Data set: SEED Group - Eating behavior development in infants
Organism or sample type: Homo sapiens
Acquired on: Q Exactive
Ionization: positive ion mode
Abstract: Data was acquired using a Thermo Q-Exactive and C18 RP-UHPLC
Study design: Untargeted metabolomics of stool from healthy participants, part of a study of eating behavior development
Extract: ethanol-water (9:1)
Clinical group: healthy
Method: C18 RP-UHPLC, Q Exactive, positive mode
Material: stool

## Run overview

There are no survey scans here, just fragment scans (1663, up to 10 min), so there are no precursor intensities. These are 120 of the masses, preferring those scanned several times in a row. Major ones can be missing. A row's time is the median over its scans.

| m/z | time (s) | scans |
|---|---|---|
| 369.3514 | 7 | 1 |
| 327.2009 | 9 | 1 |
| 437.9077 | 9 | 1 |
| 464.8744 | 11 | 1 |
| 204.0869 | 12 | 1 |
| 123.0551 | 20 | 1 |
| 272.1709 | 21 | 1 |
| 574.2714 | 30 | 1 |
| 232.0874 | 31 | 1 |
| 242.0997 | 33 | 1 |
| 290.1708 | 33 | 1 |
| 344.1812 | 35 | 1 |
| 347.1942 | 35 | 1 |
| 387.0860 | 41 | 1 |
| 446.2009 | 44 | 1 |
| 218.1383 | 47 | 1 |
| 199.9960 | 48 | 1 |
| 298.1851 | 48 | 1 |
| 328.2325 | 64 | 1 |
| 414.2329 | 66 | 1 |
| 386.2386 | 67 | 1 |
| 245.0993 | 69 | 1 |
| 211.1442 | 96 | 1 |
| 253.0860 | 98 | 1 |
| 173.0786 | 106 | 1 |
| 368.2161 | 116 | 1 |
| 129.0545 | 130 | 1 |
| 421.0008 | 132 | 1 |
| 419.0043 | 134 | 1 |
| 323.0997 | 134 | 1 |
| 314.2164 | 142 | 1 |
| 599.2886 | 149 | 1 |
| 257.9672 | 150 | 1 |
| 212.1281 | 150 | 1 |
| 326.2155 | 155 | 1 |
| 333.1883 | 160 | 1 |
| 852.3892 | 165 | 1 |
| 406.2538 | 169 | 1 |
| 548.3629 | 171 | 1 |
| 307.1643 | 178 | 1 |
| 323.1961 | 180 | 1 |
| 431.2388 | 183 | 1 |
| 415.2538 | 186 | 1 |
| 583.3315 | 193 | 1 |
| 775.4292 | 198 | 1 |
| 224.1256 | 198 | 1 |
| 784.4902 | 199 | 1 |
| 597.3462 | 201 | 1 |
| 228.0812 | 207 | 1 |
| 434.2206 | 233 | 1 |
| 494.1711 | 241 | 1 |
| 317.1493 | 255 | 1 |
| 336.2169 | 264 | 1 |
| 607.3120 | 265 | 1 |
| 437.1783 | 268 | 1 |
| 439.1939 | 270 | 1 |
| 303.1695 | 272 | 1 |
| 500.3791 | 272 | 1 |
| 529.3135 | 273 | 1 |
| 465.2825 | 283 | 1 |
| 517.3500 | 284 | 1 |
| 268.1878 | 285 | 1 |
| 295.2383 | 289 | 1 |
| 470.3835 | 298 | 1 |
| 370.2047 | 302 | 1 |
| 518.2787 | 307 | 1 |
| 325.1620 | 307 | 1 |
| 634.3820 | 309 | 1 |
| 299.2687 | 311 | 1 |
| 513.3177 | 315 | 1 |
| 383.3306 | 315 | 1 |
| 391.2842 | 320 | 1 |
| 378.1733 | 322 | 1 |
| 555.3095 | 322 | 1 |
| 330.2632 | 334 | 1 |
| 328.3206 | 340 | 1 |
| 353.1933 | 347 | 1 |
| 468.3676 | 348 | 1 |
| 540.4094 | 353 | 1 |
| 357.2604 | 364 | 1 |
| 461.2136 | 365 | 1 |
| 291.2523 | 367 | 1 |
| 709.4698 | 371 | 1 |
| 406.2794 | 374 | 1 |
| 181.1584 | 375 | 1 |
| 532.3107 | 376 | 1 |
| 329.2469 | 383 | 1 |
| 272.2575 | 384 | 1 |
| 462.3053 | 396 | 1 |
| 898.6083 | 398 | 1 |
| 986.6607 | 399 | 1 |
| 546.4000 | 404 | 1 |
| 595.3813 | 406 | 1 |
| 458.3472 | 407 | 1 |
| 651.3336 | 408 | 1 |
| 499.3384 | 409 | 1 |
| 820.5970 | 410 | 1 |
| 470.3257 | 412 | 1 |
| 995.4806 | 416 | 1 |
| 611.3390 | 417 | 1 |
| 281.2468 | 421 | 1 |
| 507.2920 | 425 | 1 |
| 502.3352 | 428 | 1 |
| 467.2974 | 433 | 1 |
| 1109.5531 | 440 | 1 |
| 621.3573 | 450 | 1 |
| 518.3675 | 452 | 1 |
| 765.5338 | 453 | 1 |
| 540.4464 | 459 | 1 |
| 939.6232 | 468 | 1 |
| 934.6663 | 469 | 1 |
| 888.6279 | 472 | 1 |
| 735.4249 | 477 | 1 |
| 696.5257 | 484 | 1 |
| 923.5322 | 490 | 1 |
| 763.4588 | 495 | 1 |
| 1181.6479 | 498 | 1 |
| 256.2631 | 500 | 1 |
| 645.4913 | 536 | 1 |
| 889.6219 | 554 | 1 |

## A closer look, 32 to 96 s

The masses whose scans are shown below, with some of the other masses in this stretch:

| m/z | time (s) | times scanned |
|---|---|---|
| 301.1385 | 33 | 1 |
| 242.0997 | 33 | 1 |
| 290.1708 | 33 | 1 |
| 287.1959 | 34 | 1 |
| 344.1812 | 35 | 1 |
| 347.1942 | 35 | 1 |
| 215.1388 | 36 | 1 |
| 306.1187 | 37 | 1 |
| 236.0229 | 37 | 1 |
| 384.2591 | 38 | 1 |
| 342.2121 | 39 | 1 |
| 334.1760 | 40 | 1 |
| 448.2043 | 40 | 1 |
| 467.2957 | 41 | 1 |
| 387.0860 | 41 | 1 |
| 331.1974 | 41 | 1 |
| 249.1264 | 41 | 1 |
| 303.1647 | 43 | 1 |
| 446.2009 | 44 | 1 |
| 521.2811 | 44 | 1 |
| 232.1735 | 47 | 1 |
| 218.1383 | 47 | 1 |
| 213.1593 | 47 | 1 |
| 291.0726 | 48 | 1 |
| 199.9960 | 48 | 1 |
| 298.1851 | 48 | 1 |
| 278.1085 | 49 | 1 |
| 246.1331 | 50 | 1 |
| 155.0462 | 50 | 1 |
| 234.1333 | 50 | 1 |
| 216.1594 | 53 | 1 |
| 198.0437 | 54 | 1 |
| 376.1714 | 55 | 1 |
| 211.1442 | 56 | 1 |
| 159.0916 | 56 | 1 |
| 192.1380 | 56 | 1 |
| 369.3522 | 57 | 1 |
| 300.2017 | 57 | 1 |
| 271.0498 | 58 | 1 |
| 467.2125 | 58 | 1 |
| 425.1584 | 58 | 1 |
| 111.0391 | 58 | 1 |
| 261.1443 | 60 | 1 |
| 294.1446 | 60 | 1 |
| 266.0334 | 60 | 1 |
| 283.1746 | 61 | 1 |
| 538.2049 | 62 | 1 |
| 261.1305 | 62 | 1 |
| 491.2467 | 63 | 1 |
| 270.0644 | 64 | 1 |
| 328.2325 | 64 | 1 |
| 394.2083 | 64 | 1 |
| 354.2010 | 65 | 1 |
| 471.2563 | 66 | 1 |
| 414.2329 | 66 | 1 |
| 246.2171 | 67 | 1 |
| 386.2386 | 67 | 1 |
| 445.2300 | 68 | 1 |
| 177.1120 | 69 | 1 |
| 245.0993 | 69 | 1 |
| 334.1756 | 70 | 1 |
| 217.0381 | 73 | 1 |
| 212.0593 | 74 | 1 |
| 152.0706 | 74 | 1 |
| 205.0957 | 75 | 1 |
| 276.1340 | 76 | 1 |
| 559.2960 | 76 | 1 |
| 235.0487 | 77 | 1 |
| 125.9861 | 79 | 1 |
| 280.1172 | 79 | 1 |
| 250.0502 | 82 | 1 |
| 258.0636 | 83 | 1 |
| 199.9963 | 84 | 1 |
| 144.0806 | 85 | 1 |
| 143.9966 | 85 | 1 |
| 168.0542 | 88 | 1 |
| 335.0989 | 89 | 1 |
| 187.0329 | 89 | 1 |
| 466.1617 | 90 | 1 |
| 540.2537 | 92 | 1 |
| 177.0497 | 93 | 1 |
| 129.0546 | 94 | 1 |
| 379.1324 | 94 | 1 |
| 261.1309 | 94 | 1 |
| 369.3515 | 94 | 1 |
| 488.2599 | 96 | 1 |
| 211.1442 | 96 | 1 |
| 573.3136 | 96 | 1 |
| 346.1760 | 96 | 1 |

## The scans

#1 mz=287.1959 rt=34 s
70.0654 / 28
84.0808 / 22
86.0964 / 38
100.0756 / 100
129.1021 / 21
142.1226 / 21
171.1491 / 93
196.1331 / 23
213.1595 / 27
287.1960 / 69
Ion formula probably C14H27N2O4+. Confidence 0.63.
Peaks:
70.0654 C4H8N+
84.0808 C5H10N+
86.0964 C5H12N+
100.0756 C5H10NO+
129.1021 C6H13N2O+
142.1226 C8H16NO+
171.1491 C9H19N2O+
196.1331 C11H18NO2+ loss of C3H9NO2
213.1595 C11H21N2O2+ loss of C3H6O2
287.1960 precursor

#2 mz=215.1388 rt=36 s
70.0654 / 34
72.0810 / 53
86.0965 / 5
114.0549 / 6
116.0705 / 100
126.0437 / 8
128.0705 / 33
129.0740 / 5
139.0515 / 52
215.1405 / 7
The ion is C10H19N2O3+. Confidence 1.00. Class: Carboxylic acids and derivatives. Possibly formed in the source.
Peaks:
70.0654 C4H8N+
72.0810 C4H10N+
86.0965 C5H12N+
114.0549 C5H8NO2+
116.0705 C5H10NO2+ loss of C5H9NO
128.0705 C6H10NO2+ loss of C4H9NO
215.1405 precursor

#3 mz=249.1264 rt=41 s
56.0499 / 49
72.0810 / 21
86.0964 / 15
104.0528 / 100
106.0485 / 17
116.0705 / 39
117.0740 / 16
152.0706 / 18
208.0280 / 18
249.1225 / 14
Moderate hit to met-val, CSCCC(N)C(=O)NC(C(=O)O)C(C)C; C10H20N2O3S as [M+H]+. The formula is firmer than the structure.
Peaks:
56.0499 C3H6N+
72.0810 C4H10N+
86.0964 C5H12N+
104.0528 C4H10NS+
116.0705 C5H10NO2+

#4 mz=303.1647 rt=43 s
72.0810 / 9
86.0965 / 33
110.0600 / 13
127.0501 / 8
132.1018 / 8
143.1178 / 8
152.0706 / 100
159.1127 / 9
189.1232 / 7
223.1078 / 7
Likely formula C12H22N4O5 ([M+H]+, ion C12H23N4O5+). Confidence 0.95.
Peaks:
72.0810 C4H10N+
86.0965 C5H12N+
110.0600 C6H8NO+
127.0501 C5H7N2O2+
132.1018 C6H14NO2+
143.1178 C7H15N2O+
152.0706 C8H10NO2+
159.1127 C7H15N2O2+
189.1232 C8H17N2O3+
223.1078 C11H15N2O3+

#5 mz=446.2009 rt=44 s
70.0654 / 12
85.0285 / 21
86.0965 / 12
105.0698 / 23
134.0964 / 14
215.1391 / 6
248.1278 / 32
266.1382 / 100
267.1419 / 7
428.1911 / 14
The ion is C20H32NO10+. Confidence 0.99. Class: Organooxygen compounds.
Peaks:
70.0654 C4H8N+
85.0285 C4H5O2+
86.0965 C5H12N+
105.0698 C8H9+
134.0964 C9H12N+
248.1278 C14H18NO3+
266.1382 C14H20NO4+
428.1911 C20H30NO9+ loss of H2O

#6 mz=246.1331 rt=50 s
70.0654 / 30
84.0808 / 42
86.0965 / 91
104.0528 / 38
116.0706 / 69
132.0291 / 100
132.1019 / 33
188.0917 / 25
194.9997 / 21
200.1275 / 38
Ion formula probably C11H20NO5+. Confidence 0.81.
Candidates for C11H19NO5 [M+H]+, with the chance of each:
2-(4-carboxybutanoylamino)-4-methylpentanoic acid, CC(C)CC(NC(=O)CCCC(=O)O)C(=O)O (0.15)
2-(2-methylpropanoyl)-3-(propan-2-ylamino)butanedioic acid, CC(C)NC(C(=O)O)C(C(=O)O)C(=O)C(C)C (0.03)
other (0.82)
Peaks:
70.0654 C4H8N+
84.0808 C5H10N+
86.0965 C5H12N+
116.0706 C5H10NO2+
132.0291 C4H6NO4+
132.1019 C6H14NO2+
188.0917 C8H14NO4+ loss of C3H6O
200.1275 C10H18NO3+ loss of CH2O2

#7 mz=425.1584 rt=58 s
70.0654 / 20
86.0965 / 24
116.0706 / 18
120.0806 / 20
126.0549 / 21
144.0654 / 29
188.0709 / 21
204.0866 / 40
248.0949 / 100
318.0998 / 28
Ranked ion formulas (unconfirmed): C16H29N2O9S+, score 0.81. If right, neutral C16H28N2O9S, [M+H]+. If C16H29N2O9S+: peaks explained: 318.0998 C13H20NO6S+, 248.0949 C10H18NO4S+, 204.0866 C8H14NO5+, 188.0709 C11H10NO2+, 144.0654 C6H10NO3+, 126.0549 C6H8NO2+, 120.0806 C8H10N+, 116.0706 C5H10NO2+, 86.0965 C5H12N+, 70.0654 C4H8N+.

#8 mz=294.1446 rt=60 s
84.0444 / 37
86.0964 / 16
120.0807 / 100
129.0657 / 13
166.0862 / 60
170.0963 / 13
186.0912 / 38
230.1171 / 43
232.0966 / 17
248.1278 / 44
Likely formula C14H19N3O4 ([M+H]+, ion C14H20N3O4+). Confidence 0.98.
Candidates for C14H19N3O4 [M+H]+, with the chance of each:
NC(=O)C(N)CCC(=O)NC(Cc1ccccc1)C(=O)O (in silico) (0.20)
Gln-Phe, NC(=O)CCC(N)C(=O)NC(Cc1ccccc1)C(=O)O (0.07)
other (0.73)
Peaks:
84.0444 C4H6NO+
86.0964 C5H12N+
120.0807 C8H10N+
129.0657 C5H9N2O2+
166.0862 C9H12NO2+
170.0963 C12H12N+
186.0912 C12H12NO+
232.0966 C13H14NO3+ loss of CH6N2O

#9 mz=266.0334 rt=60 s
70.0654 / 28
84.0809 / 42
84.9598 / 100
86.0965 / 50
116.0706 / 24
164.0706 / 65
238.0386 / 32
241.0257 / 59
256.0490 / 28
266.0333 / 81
Mass differences fit CO to 238.0386. Low-mass fragments fit 116.0706 C5H10NO2+, 84.0809 C5H10N+, 70.0654 C4H8N+.

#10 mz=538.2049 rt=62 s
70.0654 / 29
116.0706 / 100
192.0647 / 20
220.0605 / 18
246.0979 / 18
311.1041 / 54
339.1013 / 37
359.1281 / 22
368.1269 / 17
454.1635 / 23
Likely formula C21H35N3O11S ([M+H]+, ion C21H36N3O11S+). Confidence 0.92.
Candidates for C21H35N3O11S [M+H]+, with the chance of each:
CSCCC(NC(=O)C(CCC(=O)O)NCC(=O)C(O)C(O)C(O)CO)C(=O)N1CCCC1C(=O)O (in silico) (0.21)
other (0.79)
Peaks:
70.0654 C4H8N+
116.0706 C5H10NO2+
192.0647 C10H10NO3+
220.0605 C11H10NO4+
246.0979 C10H16NO6+
454.1635 C20H28N3O7S+

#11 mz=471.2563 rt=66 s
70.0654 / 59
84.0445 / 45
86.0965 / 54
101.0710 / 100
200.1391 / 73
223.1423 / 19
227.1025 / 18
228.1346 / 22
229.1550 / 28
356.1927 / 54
Likely formula C20H34N6O7 ([M+H]+, ion C20H35N6O7+). Confidence 0.99.
Peaks:
70.0654 C4H8N+
84.0445 C4H6NO+
86.0965 C5H12N+
101.0710 C4H9N2O+
200.1391 C9H18N3O2+
227.1025 C10H15N2O4+
228.1346 C10H18N3O3+
229.1550 C11H21N2O3+
356.1927 C15H26N5O5+

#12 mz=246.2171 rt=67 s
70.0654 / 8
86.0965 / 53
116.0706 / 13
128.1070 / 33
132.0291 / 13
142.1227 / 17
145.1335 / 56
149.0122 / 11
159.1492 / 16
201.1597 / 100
The ion is C12H28N3O2+. Confidence 1.00.
Peaks:
70.0654 C4H8N+
86.0965 C5H12N+
116.0706 C5H10NO2+
128.1070 C7H14NO+
142.1227 C8H16NO+
145.1335 C7H17N2O+
159.1492 C8H19N2O+ loss of C4H9NO
201.1597 C10H21N2O2+ loss of C2H7N

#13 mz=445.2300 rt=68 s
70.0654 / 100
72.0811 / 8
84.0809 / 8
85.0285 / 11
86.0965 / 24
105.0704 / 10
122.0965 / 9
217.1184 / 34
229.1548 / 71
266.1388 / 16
Likely formula C19H32N4O8 ([M+H]+, ion C19H33N4O8+). Confidence 0.90.
Peaks:
70.0654 C4H8N+
72.0811 C4H10N+
84.0809 C5H10N+
85.0285 C4H5O2+
86.0965 C5H12N+
105.0704 C8H9+
122.0965 C8H12N+
217.1184 C9H17N2O4+
229.1548 C11H21N2O3+
266.1388 C14H20NO4+

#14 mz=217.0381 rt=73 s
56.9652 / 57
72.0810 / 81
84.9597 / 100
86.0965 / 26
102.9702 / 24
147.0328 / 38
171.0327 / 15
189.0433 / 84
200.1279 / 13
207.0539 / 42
Probably not a sample metabolite as such: calcium adduct ion, CaC7H13O5+. Confidence 0.51.

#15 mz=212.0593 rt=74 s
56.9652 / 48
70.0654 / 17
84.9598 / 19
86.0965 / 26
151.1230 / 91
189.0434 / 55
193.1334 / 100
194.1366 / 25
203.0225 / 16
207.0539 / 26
Low-mass fragments fit 86.0965 C5H12N+, 70.0654 C4H8N+.

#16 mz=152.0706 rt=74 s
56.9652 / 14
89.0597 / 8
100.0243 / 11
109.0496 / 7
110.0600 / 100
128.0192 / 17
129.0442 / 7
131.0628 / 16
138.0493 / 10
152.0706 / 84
Likely formula C8H9NO2 ([M+H]+, ion C8H10NO2+). Confidence 0.78.
Candidates for C8H9NO2 [M+H]+, with the chance of each:
Acetaminophen, CC(=O)Nc1ccc(O)cc1 (0.27)
1-(5-amino-2-hydroxyphenyl)ethanone, CC(=O)c1cc(N)ccc1O (0.03)
other (0.70)
Peaks:
110.0600 C6H8NO+ loss of C2H2O
152.0706 precursor

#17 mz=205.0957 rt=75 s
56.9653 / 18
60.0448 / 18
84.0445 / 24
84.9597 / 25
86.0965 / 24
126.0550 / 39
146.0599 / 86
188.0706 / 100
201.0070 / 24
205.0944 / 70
Low-mass fragments fit 126.0550 C6H8NO2+, 86.0965 C5H12N+, 84.0445 C4H6NO+, 60.0448 C2H6NO+.

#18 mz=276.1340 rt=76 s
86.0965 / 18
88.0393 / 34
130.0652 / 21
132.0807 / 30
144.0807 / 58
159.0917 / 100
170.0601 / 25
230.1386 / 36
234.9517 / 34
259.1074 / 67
Tentatively tryptophylalanine, CC(NC(=O)C(N)Cc1c[nH]c2ccccc12)C(=O)O or a related isomer (C14H17N3O3, [M+H]+). Confidence 0.59. Class: Carboxylic acids and derivatives. This scan alone may not settle the call.
Peaks:
86.0965 C5H12N+
88.0393 C3H6NO2+
130.0652 C9H8N+
132.0807 C9H10N+
144.0807 C10H10N+
159.0917 C10H11N2+
170.0601 C11H8NO+
259.1074 C14H15N2O3+ loss of NH3

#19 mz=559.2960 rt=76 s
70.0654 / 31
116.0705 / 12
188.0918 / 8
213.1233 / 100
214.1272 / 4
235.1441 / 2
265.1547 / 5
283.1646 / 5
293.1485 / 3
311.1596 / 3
Low-mass fragments fit 116.0705 C5H10NO2+, 70.0654 C4H8N+.

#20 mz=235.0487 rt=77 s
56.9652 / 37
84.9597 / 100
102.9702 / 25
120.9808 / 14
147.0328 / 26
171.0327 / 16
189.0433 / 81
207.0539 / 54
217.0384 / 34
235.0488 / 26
Probably not a sample metabolite as such: calcium adduct ion, CaC7H15O6+. Confidence 0.77.

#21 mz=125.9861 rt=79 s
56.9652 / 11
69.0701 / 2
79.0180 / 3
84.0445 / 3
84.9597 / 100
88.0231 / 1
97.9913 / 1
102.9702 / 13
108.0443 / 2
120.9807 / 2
Probably not a sample metabolite as such: calcium adduct ion, CaC3H4NO2+. Confidence 0.65.

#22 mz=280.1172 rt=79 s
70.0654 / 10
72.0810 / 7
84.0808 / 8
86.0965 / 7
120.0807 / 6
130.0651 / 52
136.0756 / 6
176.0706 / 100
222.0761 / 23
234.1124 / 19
Likely formula C14H17NO5 ([M+H]+, ion C14H18NO5+). Confidence 0.99. Class: Carboxylic acids and derivatives.
Candidates for C14H17NO5 [M+H]+, with the chance of each:
CC(=O)CC(NC(Cc1ccccc1)C(=O)O)C(=O)O (in silico) (0.24)
other (0.76)
Peaks:
70.0654 C4H8N+
72.0810 C4H10N+
84.0808 C5H10N+
86.0965 C5H12N+
120.0807 C8H10N+
130.0651 C9H8N+
136.0756 C8H10NO+
176.0706 C10H10NO2+
222.0761 C11H12NO4+ loss of C3H6O
234.1124 C13H16NO3+ loss of CH2O2

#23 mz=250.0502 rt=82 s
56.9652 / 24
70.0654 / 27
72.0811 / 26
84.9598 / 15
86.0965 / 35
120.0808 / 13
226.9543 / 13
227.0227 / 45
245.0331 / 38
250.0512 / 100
Ion formula probably C10H13NNaO3S+. Another ion of the same compound would help confirm this.

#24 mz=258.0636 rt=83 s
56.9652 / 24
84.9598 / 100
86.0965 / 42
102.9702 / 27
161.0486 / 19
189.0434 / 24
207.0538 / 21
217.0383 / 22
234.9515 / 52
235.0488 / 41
Probably not a sample metabolite as such: calcium adduct ion, CaC9H16NO5+. Confidence 0.54.

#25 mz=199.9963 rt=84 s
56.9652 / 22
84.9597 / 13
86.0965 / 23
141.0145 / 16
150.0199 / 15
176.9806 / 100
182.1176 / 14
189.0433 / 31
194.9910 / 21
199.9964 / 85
Probably not a sample metabolite as such: iron adduct ion, FeC2H9N4O2Na+. This scan alone may not settle the call. Confidence 0.92.

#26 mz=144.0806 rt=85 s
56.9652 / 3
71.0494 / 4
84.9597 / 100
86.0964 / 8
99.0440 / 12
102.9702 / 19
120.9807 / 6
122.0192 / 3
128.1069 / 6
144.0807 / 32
Ion formula probably C10H10N+. Some main peaks are unassigned, so the spectrum may be mixed.

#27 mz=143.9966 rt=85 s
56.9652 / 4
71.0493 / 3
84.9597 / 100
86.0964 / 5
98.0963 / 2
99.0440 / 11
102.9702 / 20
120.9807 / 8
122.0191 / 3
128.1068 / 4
Likely inorganic or metal-containing ion. This scan alone may not settle the call. Confidence 0.78.

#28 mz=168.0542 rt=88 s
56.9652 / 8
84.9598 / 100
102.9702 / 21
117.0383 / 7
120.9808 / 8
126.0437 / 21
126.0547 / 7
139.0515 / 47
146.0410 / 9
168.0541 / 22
Likely metal adduct ion. Confidence 0.57.

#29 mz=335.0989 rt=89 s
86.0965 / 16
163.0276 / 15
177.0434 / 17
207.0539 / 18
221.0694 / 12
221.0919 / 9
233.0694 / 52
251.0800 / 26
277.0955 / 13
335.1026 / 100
Likely metal adduct ion. Confidence 0.61.

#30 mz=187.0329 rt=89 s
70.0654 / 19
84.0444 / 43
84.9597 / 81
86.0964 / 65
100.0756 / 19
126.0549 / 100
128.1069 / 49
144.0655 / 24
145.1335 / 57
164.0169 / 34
Unknown.

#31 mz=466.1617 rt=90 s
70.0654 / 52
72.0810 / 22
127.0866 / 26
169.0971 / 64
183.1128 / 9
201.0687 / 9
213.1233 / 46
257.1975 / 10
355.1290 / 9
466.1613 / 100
Ranked ion formulas (unconfirmed): C19H29N3NaO7S+, score 0.28. Low-mass fragments fit 169.0971 C8H13N2O2+, 127.0866 C6H11N2O+, 72.0810 C4H10N+, 70.0654 C4H8N+.

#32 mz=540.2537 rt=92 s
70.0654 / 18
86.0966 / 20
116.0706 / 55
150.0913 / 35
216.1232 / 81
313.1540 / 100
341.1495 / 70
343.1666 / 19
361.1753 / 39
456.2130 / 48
Likely formula C25H37N3O10 ([M+H]+, ion C25H38N3O10+). Confidence 0.90. Class: Carboxylic acids and derivatives.
Candidates for C25H37N3O10 [M+H]+, with the chance of each:
CC(C)C(NCC(=O)C(O)C(O)C(O)CO)C(=O)NC(Cc1ccc(O)cc1)C(=O)N1CCCC1C(=O)O (in silico) (0.11)
CC(C)C(NC(=O)C(Cc1ccc(O)cc1)NCC(=O)C(O)C(O)C(O)CO)C(=O)N1CCCC1C(=O)O (in silico) (0.06)
other (0.83)
Peaks:
70.0654 C4H8N+
86.0966 C5H12N+
116.0706 C5H10NO2+
150.0913 C9H12NO+
216.1232 C10H18NO4+
313.1540 C18H21N2O3+
343.1666 C19H23N2O4+
361.1753 C19H25N2O5+
456.2130 C24H30N3O6+

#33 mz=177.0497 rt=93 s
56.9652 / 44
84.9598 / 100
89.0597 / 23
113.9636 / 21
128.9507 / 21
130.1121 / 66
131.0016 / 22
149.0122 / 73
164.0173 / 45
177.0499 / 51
No annotation.

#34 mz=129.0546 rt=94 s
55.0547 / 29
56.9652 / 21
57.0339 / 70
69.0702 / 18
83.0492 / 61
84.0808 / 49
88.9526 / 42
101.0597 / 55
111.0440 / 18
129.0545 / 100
Mass differences fit H2O to 111.0440, CO to 101.0597, CH2O2 to 83.0492, C2H2O3 to 55.0547. Low-mass fragments fit 111.0440 C6H7O2+, 101.0597 C5H9O2+, 83.0492 C5H7O+, 69.0702 C5H9+, 57.0339 C3H5O+, 55.0547 C4H7+.

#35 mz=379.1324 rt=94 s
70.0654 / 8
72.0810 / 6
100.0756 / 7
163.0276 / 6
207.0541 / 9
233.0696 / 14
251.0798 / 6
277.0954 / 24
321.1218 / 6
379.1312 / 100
Low-mass fragments fit 100.0756 C5H10NO+, 72.0810 C4H10N+, 70.0654 C4H8N+.

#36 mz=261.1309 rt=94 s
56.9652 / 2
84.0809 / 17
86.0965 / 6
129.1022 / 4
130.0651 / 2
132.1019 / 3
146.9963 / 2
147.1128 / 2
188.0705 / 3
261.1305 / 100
Low-mass fragments fit 132.1019 C6H14NO2+, 129.1022 C6H13N2O+, 86.0965 C5H12N+, 84.0809 C5H10N+.

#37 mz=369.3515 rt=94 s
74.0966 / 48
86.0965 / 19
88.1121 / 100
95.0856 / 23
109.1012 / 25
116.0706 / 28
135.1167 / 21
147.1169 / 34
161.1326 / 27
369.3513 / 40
Low-mass fragments fit 161.1326 C12H17+, 147.1169 C11H15+, 135.1167 C10H15+, 116.0706 C5H10NO2+, 109.1012 C8H13+, 95.0856 C7H11+, 88.1121 C5H14N+, 86.0965 C5H12N+, 74.0966 C4H12N+.

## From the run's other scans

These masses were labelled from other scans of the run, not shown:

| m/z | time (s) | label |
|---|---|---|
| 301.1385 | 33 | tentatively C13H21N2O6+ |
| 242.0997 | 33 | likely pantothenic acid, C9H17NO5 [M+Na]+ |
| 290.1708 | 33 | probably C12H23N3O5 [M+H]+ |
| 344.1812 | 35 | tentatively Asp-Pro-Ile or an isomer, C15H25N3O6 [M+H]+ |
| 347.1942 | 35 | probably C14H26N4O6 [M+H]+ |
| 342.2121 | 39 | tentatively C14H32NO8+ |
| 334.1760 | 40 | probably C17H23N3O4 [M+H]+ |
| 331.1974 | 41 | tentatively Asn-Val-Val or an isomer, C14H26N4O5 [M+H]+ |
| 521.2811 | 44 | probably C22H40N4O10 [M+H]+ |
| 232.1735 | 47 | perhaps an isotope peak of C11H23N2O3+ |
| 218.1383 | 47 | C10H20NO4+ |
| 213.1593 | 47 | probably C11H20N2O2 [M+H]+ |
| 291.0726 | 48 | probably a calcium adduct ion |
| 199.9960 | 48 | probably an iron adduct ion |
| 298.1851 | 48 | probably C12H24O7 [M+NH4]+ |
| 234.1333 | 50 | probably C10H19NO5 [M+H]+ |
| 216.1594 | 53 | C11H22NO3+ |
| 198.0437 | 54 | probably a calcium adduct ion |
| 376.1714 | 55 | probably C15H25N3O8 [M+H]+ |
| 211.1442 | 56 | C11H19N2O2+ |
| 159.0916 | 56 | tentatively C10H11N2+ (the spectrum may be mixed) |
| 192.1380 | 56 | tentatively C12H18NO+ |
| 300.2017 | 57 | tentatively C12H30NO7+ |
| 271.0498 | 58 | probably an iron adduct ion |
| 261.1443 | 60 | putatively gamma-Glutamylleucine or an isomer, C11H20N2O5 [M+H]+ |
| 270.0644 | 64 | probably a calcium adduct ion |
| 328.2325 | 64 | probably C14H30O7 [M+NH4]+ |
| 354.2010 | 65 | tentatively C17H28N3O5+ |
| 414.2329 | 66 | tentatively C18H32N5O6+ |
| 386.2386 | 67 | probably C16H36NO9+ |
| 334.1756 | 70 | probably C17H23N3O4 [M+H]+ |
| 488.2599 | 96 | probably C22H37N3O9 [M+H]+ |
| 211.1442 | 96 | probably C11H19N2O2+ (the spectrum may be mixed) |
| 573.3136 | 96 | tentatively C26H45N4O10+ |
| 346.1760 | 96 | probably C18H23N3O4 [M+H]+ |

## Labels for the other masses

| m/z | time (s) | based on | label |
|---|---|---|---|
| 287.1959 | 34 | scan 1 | tentatively C14H27N2O4+ |
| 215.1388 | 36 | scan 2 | C10H19N2O3+ |
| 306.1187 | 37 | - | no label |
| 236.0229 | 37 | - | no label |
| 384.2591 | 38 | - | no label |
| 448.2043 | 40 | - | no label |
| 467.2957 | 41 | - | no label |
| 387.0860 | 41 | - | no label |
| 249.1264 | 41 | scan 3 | tentatively met-val or an isomer, C10H20N2O3S [M+H]+ |
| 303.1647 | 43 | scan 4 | probably C12H22N4O5 [M+H]+ |
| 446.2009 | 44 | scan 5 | C20H32NO10+ |
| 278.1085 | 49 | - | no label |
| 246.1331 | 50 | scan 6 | tentatively C11H20NO5+ |
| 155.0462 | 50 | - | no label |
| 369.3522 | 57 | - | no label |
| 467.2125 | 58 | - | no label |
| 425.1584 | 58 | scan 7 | no label |
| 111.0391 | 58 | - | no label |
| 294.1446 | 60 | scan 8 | probably C14H19N3O4 [M+H]+ |
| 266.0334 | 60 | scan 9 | no label |
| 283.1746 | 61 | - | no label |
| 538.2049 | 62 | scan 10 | probably C21H35N3O11S [M+H]+ |
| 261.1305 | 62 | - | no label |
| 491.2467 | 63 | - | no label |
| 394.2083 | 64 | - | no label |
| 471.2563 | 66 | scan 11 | probably C20H34N6O7 [M+H]+ |
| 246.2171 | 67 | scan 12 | C12H28N3O2+ |
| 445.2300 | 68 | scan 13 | probably C19H32N4O8 [M+H]+ |
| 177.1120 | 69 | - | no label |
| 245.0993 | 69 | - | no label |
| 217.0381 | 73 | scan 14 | probably a calcium adduct ion |
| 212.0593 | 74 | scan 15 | no label |
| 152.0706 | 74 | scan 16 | probably C8H9NO2 [M+H]+ |
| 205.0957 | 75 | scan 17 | no label |
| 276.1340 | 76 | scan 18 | tentatively tryptophylalanine or an isomer, C14H17N3O3 [M+H]+ |
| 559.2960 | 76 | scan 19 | no label |
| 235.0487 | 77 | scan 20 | probably a calcium adduct ion |
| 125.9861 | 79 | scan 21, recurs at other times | probably a calcium adduct ion (perhaps background, or a peak's tail) |
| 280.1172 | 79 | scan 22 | probably C14H17NO5 [M+H]+ |
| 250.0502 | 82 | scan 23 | tentatively C10H13NNaO3S+ |
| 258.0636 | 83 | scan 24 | probably a calcium adduct ion |
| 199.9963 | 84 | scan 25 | probably an iron adduct ion |
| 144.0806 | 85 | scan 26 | tentatively C10H10N+ (the spectrum may be mixed) |
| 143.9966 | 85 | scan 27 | probably an inorganic or metal-containing ion |
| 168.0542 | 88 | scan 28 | probably a metal adduct ion |
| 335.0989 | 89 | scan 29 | probably a metal adduct ion |
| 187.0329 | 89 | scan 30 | no label |
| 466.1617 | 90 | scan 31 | no label |
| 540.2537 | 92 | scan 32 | probably C25H37N3O10 [M+H]+ |
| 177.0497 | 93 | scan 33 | no label |
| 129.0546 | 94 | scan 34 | no label |
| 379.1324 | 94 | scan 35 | no label |
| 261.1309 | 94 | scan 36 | no label |
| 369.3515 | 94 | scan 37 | no label |